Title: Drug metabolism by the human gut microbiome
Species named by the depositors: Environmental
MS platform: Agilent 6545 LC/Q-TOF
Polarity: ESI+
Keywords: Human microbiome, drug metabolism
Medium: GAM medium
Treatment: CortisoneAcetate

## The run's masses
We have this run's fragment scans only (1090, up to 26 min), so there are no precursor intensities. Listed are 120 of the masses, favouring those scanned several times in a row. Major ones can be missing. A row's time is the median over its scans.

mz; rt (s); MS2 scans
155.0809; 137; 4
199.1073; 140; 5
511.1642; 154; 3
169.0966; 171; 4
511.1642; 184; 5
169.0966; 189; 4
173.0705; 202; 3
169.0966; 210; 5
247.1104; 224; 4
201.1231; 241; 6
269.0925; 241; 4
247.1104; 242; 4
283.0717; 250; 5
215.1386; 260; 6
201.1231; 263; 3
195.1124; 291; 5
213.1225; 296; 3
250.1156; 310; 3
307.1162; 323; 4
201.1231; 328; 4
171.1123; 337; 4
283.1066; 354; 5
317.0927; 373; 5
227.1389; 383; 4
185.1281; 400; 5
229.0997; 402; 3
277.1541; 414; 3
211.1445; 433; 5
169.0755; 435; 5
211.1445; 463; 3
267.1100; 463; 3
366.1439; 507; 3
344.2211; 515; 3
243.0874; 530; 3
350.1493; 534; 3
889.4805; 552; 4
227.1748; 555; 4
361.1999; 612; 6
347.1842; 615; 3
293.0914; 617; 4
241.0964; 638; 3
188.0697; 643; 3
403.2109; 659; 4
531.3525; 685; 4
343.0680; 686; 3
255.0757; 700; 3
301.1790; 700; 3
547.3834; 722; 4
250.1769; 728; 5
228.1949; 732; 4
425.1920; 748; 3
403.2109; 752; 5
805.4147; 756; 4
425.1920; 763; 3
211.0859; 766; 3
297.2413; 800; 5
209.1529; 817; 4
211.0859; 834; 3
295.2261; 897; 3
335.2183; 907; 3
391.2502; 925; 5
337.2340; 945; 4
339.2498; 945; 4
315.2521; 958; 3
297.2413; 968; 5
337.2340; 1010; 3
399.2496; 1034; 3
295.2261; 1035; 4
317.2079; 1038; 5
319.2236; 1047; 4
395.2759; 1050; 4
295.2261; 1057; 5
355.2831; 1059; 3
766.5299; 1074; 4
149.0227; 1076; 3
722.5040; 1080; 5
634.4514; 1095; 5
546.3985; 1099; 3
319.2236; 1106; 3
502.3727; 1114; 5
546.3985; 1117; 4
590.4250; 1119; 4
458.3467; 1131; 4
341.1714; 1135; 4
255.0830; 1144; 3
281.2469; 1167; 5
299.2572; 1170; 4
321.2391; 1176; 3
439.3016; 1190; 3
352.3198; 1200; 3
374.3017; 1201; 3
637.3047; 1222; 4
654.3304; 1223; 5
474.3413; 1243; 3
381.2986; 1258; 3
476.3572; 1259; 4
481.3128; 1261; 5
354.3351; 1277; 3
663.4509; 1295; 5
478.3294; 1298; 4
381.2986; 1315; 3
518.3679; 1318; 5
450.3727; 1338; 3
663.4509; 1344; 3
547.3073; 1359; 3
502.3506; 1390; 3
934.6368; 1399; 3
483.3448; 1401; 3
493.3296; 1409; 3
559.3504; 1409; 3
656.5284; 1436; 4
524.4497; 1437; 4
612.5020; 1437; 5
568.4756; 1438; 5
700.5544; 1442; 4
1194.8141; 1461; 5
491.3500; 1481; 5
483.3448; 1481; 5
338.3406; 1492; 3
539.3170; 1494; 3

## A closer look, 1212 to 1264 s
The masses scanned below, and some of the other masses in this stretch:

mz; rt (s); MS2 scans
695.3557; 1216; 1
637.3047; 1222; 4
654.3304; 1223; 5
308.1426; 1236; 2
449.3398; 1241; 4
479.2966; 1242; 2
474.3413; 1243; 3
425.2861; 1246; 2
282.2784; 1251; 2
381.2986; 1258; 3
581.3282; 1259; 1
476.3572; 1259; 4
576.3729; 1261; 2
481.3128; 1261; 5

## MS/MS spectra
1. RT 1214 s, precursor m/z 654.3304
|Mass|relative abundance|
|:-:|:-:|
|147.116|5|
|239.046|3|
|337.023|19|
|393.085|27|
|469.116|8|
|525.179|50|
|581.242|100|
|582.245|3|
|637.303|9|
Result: [M+NH4]+ of C33H50O8P2, probably CC(C)(C)c1ccc(OP2(=O)OCC3(CO2)COP(=O)(Oc2ccc(C(C)(C)C)cc2C(C)(C)C)OC3)c(C(C)(C)C)c1. Likely class: Organic phosphoric acids and derivatives.
Peak assignments: 147.116: C11H15+; 393.085: C15H23O8P2+; 469.116: C21H27O8P2+; 525.179: C25H35O8P2+; 581.242: C29H43O8P2+ (loss of C4H11N); 637.303: C33H51O8P2+ (loss of NH3)
Ranked candidates for C33H50O8P2 [M+NH4]+: CC(C)(C)c1ccc(OP2(=O)OCC3(CO2)COP(=O)(Oc2ccc(C(C)(C)C)cc2C(C)(C)C)OC3)c(C(C)(C)C)c1 72%; other 28%

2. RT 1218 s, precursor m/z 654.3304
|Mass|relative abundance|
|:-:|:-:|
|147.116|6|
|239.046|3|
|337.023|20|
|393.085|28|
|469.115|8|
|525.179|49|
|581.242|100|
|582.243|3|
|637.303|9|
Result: [M+NH4]+ of C33H50O8P2, probably CC(C)(C)c1ccc(OP2(=O)OCC3(CO2)COP(=O)(Oc2ccc(C(C)(C)C)cc2C(C)(C)C)OC3)c(C(C)(C)C)c1. Likely class: Organic phosphoric acids and derivatives.
Peak assignments: 147.116: C11H15+; 393.085: C15H23O8P2+; 469.115: C21H27O8P2+; 525.179: C25H35O8P2+; 581.242: C29H43O8P2+ (loss of C4H11N); 637.303: C33H51O8P2+ (loss of NH3)
Ranked candidates for C33H50O8P2 [M+NH4]+: CC(C)(C)c1ccc(OP2(=O)OCC3(CO2)COP(=O)(Oc2ccc(C(C)(C)C)cc2C(C)(C)C)OC3)c(C(C)(C)C)c1 72%; other 28%

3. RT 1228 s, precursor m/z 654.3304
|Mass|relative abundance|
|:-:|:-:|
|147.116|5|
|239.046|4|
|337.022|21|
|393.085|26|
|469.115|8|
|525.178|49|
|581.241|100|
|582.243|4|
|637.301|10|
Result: [M+NH4]+ of C33H50O8P2, probably CC(C)(C)c1ccc(OP2(=O)OCC3(CO2)COP(=O)(Oc2ccc(C(C)(C)C)cc2C(C)(C)C)OC3)c(C(C)(C)C)c1. Likely class: Organic phosphoric acids and derivatives.
Peak assignments: 147.116: C11H15+; 393.085: C15H23O8P2+; 469.115: C21H27O8P2+; 525.178: C25H35O8P2+; 581.241: C29H43O8P2+ (loss of C4H11N); 637.301: C33H51O8P2+ (loss of NH3)
Ranked candidates for C33H50O8P2 [M+NH4]+: CC(C)(C)c1ccc(OP2(=O)OCC3(CO2)COP(=O)(Oc2ccc(C(C)(C)C)cc2C(C)(C)C)OC3)c(C(C)(C)C)c1 72%; other 28%

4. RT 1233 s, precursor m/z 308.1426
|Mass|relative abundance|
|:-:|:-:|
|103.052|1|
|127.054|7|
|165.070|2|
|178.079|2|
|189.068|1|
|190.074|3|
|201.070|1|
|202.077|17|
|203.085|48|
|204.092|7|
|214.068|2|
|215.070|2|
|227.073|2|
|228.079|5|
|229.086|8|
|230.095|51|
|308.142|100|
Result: C23H18N+; most likely C23H17N as [M+H]+. No structure assigned. Likely class: Pyridines and derivatives.
Peak assignments: 127.054: C10H7+; 202.077: C16H10+•; 203.085: C16H11+; 204.092: C16H12+•; 228.079: C17H10N+ (loss of C6H8); 229.086: C17H11N+•; 230.095: C17H12N+ (loss of C6H6); 308.142: C23H18N+ precursor

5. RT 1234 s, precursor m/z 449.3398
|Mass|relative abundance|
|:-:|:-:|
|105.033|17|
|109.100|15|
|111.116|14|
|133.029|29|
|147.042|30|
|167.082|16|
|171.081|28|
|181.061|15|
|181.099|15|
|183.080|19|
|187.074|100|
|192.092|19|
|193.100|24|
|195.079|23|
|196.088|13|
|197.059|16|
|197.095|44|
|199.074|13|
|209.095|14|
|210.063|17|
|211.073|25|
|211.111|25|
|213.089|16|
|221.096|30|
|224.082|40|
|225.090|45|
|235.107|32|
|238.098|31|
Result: C31H45O2+; most likely C31H44O2 as [M+H]+. No structure assigned. Likely class: Prenol lipids.
Peak assignments: 105.033: C7H5O+; 109.100: C8H13+; 111.116: C8H15+; 133.029: C8H5O2+; 147.042: C9H7O2+; 181.099: C14H13+; 183.080: C13H11O+; 187.074: C12H11O2+; 192.092: C15H12+•; 193.100: C15H13+; 195.079: C14H11O+; 196.088: C14H12O+•; 197.059: C13H9O2+; 197.095: C14H13O+; 199.074: C13H11O2+; 209.095: C15H13O+; 211.073: C14H11O2+; 211.111: C15H15O+; 213.089: C14H13O2+; 221.096: C16H13O+; 224.082: C15H12O2+•; 225.090: C15H13O2+; 238.098: C16H14O2+•
Ranked candidates: Phytonadione epoxide, (E,2S,3R)-, CC(=CCC12OC1(C)C(=O)c1ccccc1C2=O)CCCC(C)CCCC(C)CCCC(C)C as [M+H-H2O]+ 9%; CC(C=CCC(C)CCCC(C)CCCC(C)C)=CC=C1C(=O)c2ccccc2C(=O)C1C as [M+H]+ (in silico) 6%; C#CC(C)(CCCC(C)CCCC(C)CCCC(C)C)C1=C(C)C(=O)c2ccccc2C1=O as [M+H]+ 3%; other 82%

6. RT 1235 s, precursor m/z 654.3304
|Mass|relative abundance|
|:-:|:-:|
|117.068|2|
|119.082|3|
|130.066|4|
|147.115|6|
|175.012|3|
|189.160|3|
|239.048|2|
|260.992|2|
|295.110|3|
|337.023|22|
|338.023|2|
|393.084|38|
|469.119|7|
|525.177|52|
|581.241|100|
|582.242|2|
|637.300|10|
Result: [M+NH4]+ of C33H50O8P2, probably CC(C)(C)c1ccc(OP2(=O)OCC3(CO2)COP(=O)(Oc2ccc(C(C)(C)C)cc2C(C)(C)C)OC3)c(C(C)(C)C)c1.
Peak assignments: 147.115: C11H15+; 393.084: C15H23O8P2+; 525.177: C25H35O8P2+; 581.241: C29H43O8P2+ (loss of C4H11N); 637.300: C33H51O8P2+ (loss of NH3)
Ranked candidates for C33H50O8P2 [M+NH4]+: CC(C)(C)c1ccc(OP2(=O)OCC3(CO2)COP(=O)(Oc2ccc(C(C)(C)C)cc2C(C)(C)C)OC3)c(C(C)(C)C)c1 70%; other 30%

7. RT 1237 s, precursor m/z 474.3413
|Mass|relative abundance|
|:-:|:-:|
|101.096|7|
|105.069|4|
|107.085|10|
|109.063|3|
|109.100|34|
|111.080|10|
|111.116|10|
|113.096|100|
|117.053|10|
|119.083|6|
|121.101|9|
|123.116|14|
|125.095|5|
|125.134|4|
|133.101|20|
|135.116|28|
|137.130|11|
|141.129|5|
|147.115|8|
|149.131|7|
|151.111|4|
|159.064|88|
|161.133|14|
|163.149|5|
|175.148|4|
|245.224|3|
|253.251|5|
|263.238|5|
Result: C25H48NO7+; most likely C25H44O7 as [M+NH4]+. No structure assigned.
Peak assignments: 101.096: C6H13O+; 107.085: C8H11+; 109.100: C8H13+; 111.080: C7H11O+; 111.116: C8H15+; 113.096: C7H13O+; 117.053: C5H9O3+; 121.101: C9H13+; 123.116: C9H15+; 125.095: C8H13O+; 133.101: C10H13+; 135.116: C10H15+; 147.115: C11H15+; 149.131: C11H17+; 151.111: C10H15O+; 159.064: C7H11O4+; 175.148: C13H19+; 253.251: C17H33O+

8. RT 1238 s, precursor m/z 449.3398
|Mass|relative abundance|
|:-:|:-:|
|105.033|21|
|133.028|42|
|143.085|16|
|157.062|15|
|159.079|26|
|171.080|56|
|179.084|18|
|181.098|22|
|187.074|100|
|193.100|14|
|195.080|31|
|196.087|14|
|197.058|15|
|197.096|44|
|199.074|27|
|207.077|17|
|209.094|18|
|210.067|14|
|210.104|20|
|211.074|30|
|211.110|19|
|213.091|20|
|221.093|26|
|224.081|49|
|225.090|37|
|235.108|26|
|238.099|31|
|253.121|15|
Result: C31H45O2+; most likely C31H44O2 as [M+H]+. No structure assigned. Likely class: Prenol lipids.
Peak assignments: 105.033: C7H5O+; 133.028: C8H5O2+; 143.085: C11H11+; 159.079: C11H11O+; 171.080: C12H11O+; 179.084: C14H11+; 187.074: C12H11O2+; 193.100: C15H13+; 195.080: C14H11O+; 196.087: C14H12O+•; 197.058: C13H9O2+; 197.096: C14H13O+; 199.074: C13H11O2+; 209.094: C15H13O+; 210.067: C14H10O2+•; 210.104: C15H14O+•; 211.074: C14H11O2+; 211.110: C15H15O+; 213.091: C14H13O2+; 224.081: C15H12O2+•; 225.090: C15H13O2+; 238.099: C16H14O2+•; 253.121: C17H17O2+
Ranked candidates: Phytonadione epoxide, (E,2S,3R)-, CC(=CCC12OC1(C)C(=O)c1ccccc1C2=O)CCCC(C)CCCC(C)CCCC(C)C as [M+H-H2O]+ 9%; CC(C=CCC(C)CCCC(C)CCCC(C)C)=CC=C1C(=O)c2ccccc2C(=O)C1C as [M+H]+ (in silico) 6%; C#CC(C)(CCCC(C)CCCC(C)CCCC(C)C)C1=C(C)C(=O)c2ccccc2C1=O as [M+H]+ 3%; other 82%

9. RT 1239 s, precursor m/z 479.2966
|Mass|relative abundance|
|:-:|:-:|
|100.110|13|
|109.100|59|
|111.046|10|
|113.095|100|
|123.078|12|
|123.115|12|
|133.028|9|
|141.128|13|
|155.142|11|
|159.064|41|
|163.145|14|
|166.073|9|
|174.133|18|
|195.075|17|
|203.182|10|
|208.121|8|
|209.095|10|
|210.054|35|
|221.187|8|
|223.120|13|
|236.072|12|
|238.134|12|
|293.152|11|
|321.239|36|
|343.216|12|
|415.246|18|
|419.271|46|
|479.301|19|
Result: Elutes with scan 7, and the two masses fit one molecule, C25H44O7, as [M+NH4]+ there and [M+Na]+ here. So this ion is probably C25H44NaO7+.
Peak assignments: 109.100: C8H13+; 113.095: C7H13O+; 123.078: C6H12NaO+; 133.028: C8H5O2+; 141.128: C9H17O+; 155.142: C10H19O+; 159.064: C7H11O4+; 209.095: C15H13O+; 221.187: C13H26NaO+; 238.134: C17H18O+•; 419.271: C23H40NaO5+ (loss of C2H4O2)

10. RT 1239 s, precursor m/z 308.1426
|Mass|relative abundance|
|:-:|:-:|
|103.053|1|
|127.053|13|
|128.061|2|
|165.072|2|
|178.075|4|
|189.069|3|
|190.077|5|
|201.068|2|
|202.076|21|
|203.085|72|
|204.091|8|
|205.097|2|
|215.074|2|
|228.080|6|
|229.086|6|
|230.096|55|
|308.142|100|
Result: C23H18N+; most likely C23H17N as [M+H]+. No structure assigned. Likely class: Pyridines and derivatives.
Peak assignments: 127.053: C10H7+; 202.076: C16H10+•; 203.085: C16H11+; 228.080: C17H10N+ (loss of C6H8); 230.096: C17H12N+ (loss of C6H6); 308.142: C23H18N+ precursor

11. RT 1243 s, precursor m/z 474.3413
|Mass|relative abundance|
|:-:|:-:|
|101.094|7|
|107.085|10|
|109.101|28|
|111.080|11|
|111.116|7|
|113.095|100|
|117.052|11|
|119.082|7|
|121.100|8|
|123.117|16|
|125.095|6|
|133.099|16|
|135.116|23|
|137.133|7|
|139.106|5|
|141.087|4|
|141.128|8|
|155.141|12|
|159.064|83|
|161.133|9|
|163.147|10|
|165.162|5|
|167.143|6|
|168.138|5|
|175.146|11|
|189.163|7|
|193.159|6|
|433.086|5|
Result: C25H48NO7+; most likely C25H44O7 as [M+NH4]+. No structure assigned.
Peak assignments: 107.085: C8H11+; 109.101: C8H13+; 111.080: C7H11O+; 111.116: C8H15+; 113.095: C7H13O+; 121.100: C9H13+; 123.117: C9H15+; 125.095: C8H13O+; 133.099: C10H13+; 135.116: C10H15+; 137.133: C10H17+; 155.141: C10H19O+; 159.064: C7H11O4+; 163.147: C12H19+; 165.162: C12H21+; 167.143: C11H19O+; 168.138: C10H18NO+; 175.146: C13H19+; 189.163: C14H21+; 193.159: C13H21O+

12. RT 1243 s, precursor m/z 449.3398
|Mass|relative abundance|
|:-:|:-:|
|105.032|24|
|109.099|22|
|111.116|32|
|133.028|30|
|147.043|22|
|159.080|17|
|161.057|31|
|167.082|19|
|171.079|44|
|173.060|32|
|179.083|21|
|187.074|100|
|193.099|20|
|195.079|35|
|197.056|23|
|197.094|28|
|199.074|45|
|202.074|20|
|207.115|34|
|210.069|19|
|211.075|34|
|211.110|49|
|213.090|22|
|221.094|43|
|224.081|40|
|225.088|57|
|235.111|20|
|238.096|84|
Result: C31H45O2+; most likely C31H44O2 as [M+H]+. No structure assigned. Likely class: Prenol lipids.
Peak assignments: 105.032: C7H5O+; 111.116: C8H15+; 133.028: C8H5O2+; 147.043: C9H7O2+; 159.080: C11H11O+; 171.079: C12H11O+; 173.060: C11H9O2+; 187.074: C12H11O2+; 193.099: C15H13+; 195.079: C14H11O+; 197.094: C14H13O+; 199.074: C13H11O2+; 207.115: C16H15+; 211.075: C14H11O2+; 211.110: C15H15O+; 213.090: C14H13O2+; 221.094: C16H13O+; 224.081: C15H12O2+•; 235.111: C17H15O+; 238.096: C16H14O2+•
Ranked candidates: Phytonadione epoxide, (E,2S,3R)-, CC(=CCC12OC1(C)C(=O)c1ccccc1C2=O)CCCC(C)CCCC(C)CCCC(C)C as [M+H-H2O]+ 9%; CC(C=CCC(C)CCCC(C)CCCC(C)C)=CC=C1C(=O)c2ccccc2C(=O)C1C as [M+H]+ (in silico) 6%; C#CC(C)(CCCC(C)CCCC(C)CCCC(C)C)C1=C(C)C(=O)c2ccccc2C1=O as [M+H]+ 3%; other 82%

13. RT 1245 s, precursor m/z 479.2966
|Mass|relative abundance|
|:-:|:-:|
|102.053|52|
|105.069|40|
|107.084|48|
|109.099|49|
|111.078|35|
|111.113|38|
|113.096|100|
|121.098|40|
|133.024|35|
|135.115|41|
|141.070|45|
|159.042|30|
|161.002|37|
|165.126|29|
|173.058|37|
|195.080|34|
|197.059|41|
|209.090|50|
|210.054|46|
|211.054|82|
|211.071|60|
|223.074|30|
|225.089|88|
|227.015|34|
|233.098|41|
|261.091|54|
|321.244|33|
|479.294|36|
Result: Appears at about the same time as scan 7, and the two masses fit one molecule, C25H44O7, as [M+NH4]+ there and [M+Na]+ here. The ion is then C25H44NaO7+.
Peak assignments: 105.069: C8H9+; 107.084: C8H11+; 111.078: C5H12NaO+; 113.096: C7H13O+; 135.115: C10H15+; 141.070: C11H9+; 159.042: C10H7O2+; 165.126: C11H17O+; 173.058: C11H9O2+; 195.080: C14H11O+; 197.059: C13H9O2+; 227.015: C7H8NaO7+; 233.098: C8H18NaO6+; 479.294: C25H44NaO7+ precursor

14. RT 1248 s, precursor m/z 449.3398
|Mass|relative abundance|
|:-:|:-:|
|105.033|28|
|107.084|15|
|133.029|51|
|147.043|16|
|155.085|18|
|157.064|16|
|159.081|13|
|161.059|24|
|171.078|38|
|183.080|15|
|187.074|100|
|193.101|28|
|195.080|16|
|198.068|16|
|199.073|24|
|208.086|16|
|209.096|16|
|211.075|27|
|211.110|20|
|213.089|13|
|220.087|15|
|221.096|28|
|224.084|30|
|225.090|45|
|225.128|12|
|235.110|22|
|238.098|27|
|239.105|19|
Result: Composition C31H45O2+; not identified further. Likely class: Prenol lipids. This scan alone may not settle the call.
Peak assignments: 105.033: C7H5O+; 107.084: C8H11+; 133.029: C8H5O2+; 147.043: C9H7O2+; 155.085: C12H11+; 157.064: C11H9O+; 159.081: C11H11O+; 161.059: C10H9O2+; 171.078: C12H11O+; 183.080: C13H11O+; 187.074: C12H11O2+; 193.101: C15H13+; 195.080: C14H11O+; 198.068: C13H10O2+•; 199.073: C13H11O2+; 208.086: C15H12O+•; 209.096: C15H13O+; 211.075: C14H11O2+; 211.110: C15H15O+; 213.089: C14H13O2+; 220.087: C16H12O+•; 221.096: C16H13O+; 225.090: C15H13O2+; 235.110: C17H15O+; 238.098: C16H14O2+•; 239.105: C16H15O2+
Ranked candidates: Phytonadione epoxide, (E,2S,3R)-, CC(=CCC12OC1(C)C(=O)c1ccccc1C2=O)CCCC(C)CCCC(C)CCCC(C)C as [M+H-H2O]+ 7%; CC(C=CCC(C)CCCC(C)CCCC(C)C)=CC=C1C(=O)c2ccccc2C(=O)C1C as [M+H]+ (in silico) 5%; C#CC(C)(CCCC(C)CCCC(C)CCCC(C)C)C1=C(C)C(=O)c2ccccc2C1=O as [M+H]+ 3%; other 85%

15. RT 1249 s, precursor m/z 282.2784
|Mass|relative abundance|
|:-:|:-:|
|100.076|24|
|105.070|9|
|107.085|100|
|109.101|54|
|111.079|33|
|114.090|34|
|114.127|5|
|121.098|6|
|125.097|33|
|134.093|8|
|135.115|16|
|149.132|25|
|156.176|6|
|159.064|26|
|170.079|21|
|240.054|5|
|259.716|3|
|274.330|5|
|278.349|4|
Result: Composition C18H36NO+; not identified further.
Peak assignments: 100.076: C5H10NO+; 105.070: C8H9+; 107.085: C8H11+; 109.101: C8H13+; 111.079: C7H11O+; 114.090: C6H12NO+; 114.127: C7H16N+; 135.115: C10H15+; 149.132: C11H17+

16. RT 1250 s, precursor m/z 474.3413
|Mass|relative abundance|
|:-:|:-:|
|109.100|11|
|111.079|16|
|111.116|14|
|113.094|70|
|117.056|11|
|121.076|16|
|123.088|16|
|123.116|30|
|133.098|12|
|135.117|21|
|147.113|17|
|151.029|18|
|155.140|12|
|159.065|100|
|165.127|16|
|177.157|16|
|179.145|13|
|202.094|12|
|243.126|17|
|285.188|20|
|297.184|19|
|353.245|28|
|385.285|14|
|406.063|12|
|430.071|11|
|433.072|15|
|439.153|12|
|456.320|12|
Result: Composition C25H48NO7+; not identified further. This scan alone may not settle the call. Much of the strong signal is not assigned to this ion.

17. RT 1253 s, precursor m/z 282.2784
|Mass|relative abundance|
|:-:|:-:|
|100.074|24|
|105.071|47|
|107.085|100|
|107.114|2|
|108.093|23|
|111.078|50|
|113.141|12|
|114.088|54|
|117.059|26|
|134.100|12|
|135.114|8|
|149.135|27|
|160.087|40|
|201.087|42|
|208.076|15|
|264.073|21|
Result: Ion formula probably C18H36NO+. Much of the strong signal is not assigned to this ion.

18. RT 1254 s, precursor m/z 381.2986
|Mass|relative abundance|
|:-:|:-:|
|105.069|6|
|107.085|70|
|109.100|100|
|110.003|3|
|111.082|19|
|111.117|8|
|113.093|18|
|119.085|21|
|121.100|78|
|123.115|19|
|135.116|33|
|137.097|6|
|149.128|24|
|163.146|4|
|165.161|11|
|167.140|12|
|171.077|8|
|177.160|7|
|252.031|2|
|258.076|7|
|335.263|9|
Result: Composition C23H41O4+; not identified further.
Peak assignments: 105.069: C8H9+; 107.085: C8H11+; 109.100: C8H13+; 111.117: C8H15+; 119.085: C9H11+; 121.100: C9H13+; 123.115: C9H15+; 135.116: C10H15+; 163.146: C12H19+

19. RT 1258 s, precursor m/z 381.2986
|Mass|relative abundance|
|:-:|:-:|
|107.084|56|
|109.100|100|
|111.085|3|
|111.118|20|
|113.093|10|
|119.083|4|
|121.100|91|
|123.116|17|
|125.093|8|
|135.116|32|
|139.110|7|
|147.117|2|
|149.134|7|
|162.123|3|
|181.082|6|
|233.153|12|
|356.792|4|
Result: Composition C23H41O4+; not identified further.
Peak assignments: 107.084: C8H11+; 109.100: C8H13+; 121.100: C9H13+; 123.116: C9H15+; 135.116: C10H15+; 139.110: C9H15O+

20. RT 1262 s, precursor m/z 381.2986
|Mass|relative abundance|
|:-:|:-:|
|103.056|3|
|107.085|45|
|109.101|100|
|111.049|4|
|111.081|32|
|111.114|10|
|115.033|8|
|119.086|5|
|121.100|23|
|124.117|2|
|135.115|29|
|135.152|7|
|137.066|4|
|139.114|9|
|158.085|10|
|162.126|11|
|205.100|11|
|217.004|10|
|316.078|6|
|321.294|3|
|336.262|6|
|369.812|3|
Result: Composition C23H41O4+; not identified further.
Peak assignments: 107.085: C8H11+; 109.101: C8H13+; 111.081: C7H11O+; 119.086: C9H11+; 121.100: C9H13+; 135.115: C10H15+

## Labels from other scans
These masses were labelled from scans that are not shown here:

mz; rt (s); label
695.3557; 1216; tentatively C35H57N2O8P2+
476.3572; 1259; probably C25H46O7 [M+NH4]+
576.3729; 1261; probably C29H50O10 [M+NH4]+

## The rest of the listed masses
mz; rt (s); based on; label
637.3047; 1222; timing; probably [M+H]+ of the molecule that gives 654.3304 (C33H50O8P2), usually a lab contaminant
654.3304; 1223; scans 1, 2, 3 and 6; likely CC(C)(C)c1ccc(OP2(=O)OCC3(CO2)COP(=O)(Oc2ccc(C(C)(C)C)cc2C(C)(C)C)OC3)c(C(C)(C)C)c1, C33H50O8P2 [M+NH4]+, usually a lab contaminant
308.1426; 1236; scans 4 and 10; probably C23H17N [M+H]+
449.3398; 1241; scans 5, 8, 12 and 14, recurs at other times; probably C31H44O2 [M+H]+ (perhaps background, or a peak's tail)
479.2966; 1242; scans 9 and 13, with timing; probably [M+Na]+ of the molecule that gives 474.3413 (C25H44O7)
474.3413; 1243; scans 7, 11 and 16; probably C25H44O7 [M+NH4]+
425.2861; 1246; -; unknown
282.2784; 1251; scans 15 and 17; C18H36NO+
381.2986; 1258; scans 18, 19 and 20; C23H41O4+
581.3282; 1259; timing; probably [M+Na]+ of the molecule that gives 576.3729 (C29H50O10)
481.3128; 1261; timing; probably [M+Na]+ of the molecule that gives 476.3572 (C25H46O7)

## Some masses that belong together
- At 1223 s, 2 masses probably come from one molecule, likely CC(C)(C)c1ccc(OP2(=O)OCC3(CO2)COP(=O)(Oc2ccc(C(C)(C)C)cc2C(C)(C)C)OC3)c(C(C)(C)C)c1 (C33H50O8P2), usually a lab contaminant: 654.3304 [M+NH4]+ and 637.3047 [M+H]+.
- At 1243 s, 2 masses probably come from one molecule, C25H44O7: 474.3413 [M+NH4]+ and 479.2966 [M+Na]+.
- At 1259 s, 2 masses probably come from one molecule, C25H46O7: 476.3572 [M+NH4]+ and 481.3128 [M+Na]+.
- At 1261 s, 2 masses probably come from one molecule, C29H50O10: 576.3729 [M+NH4]+ and 581.3282 [M+Na]+.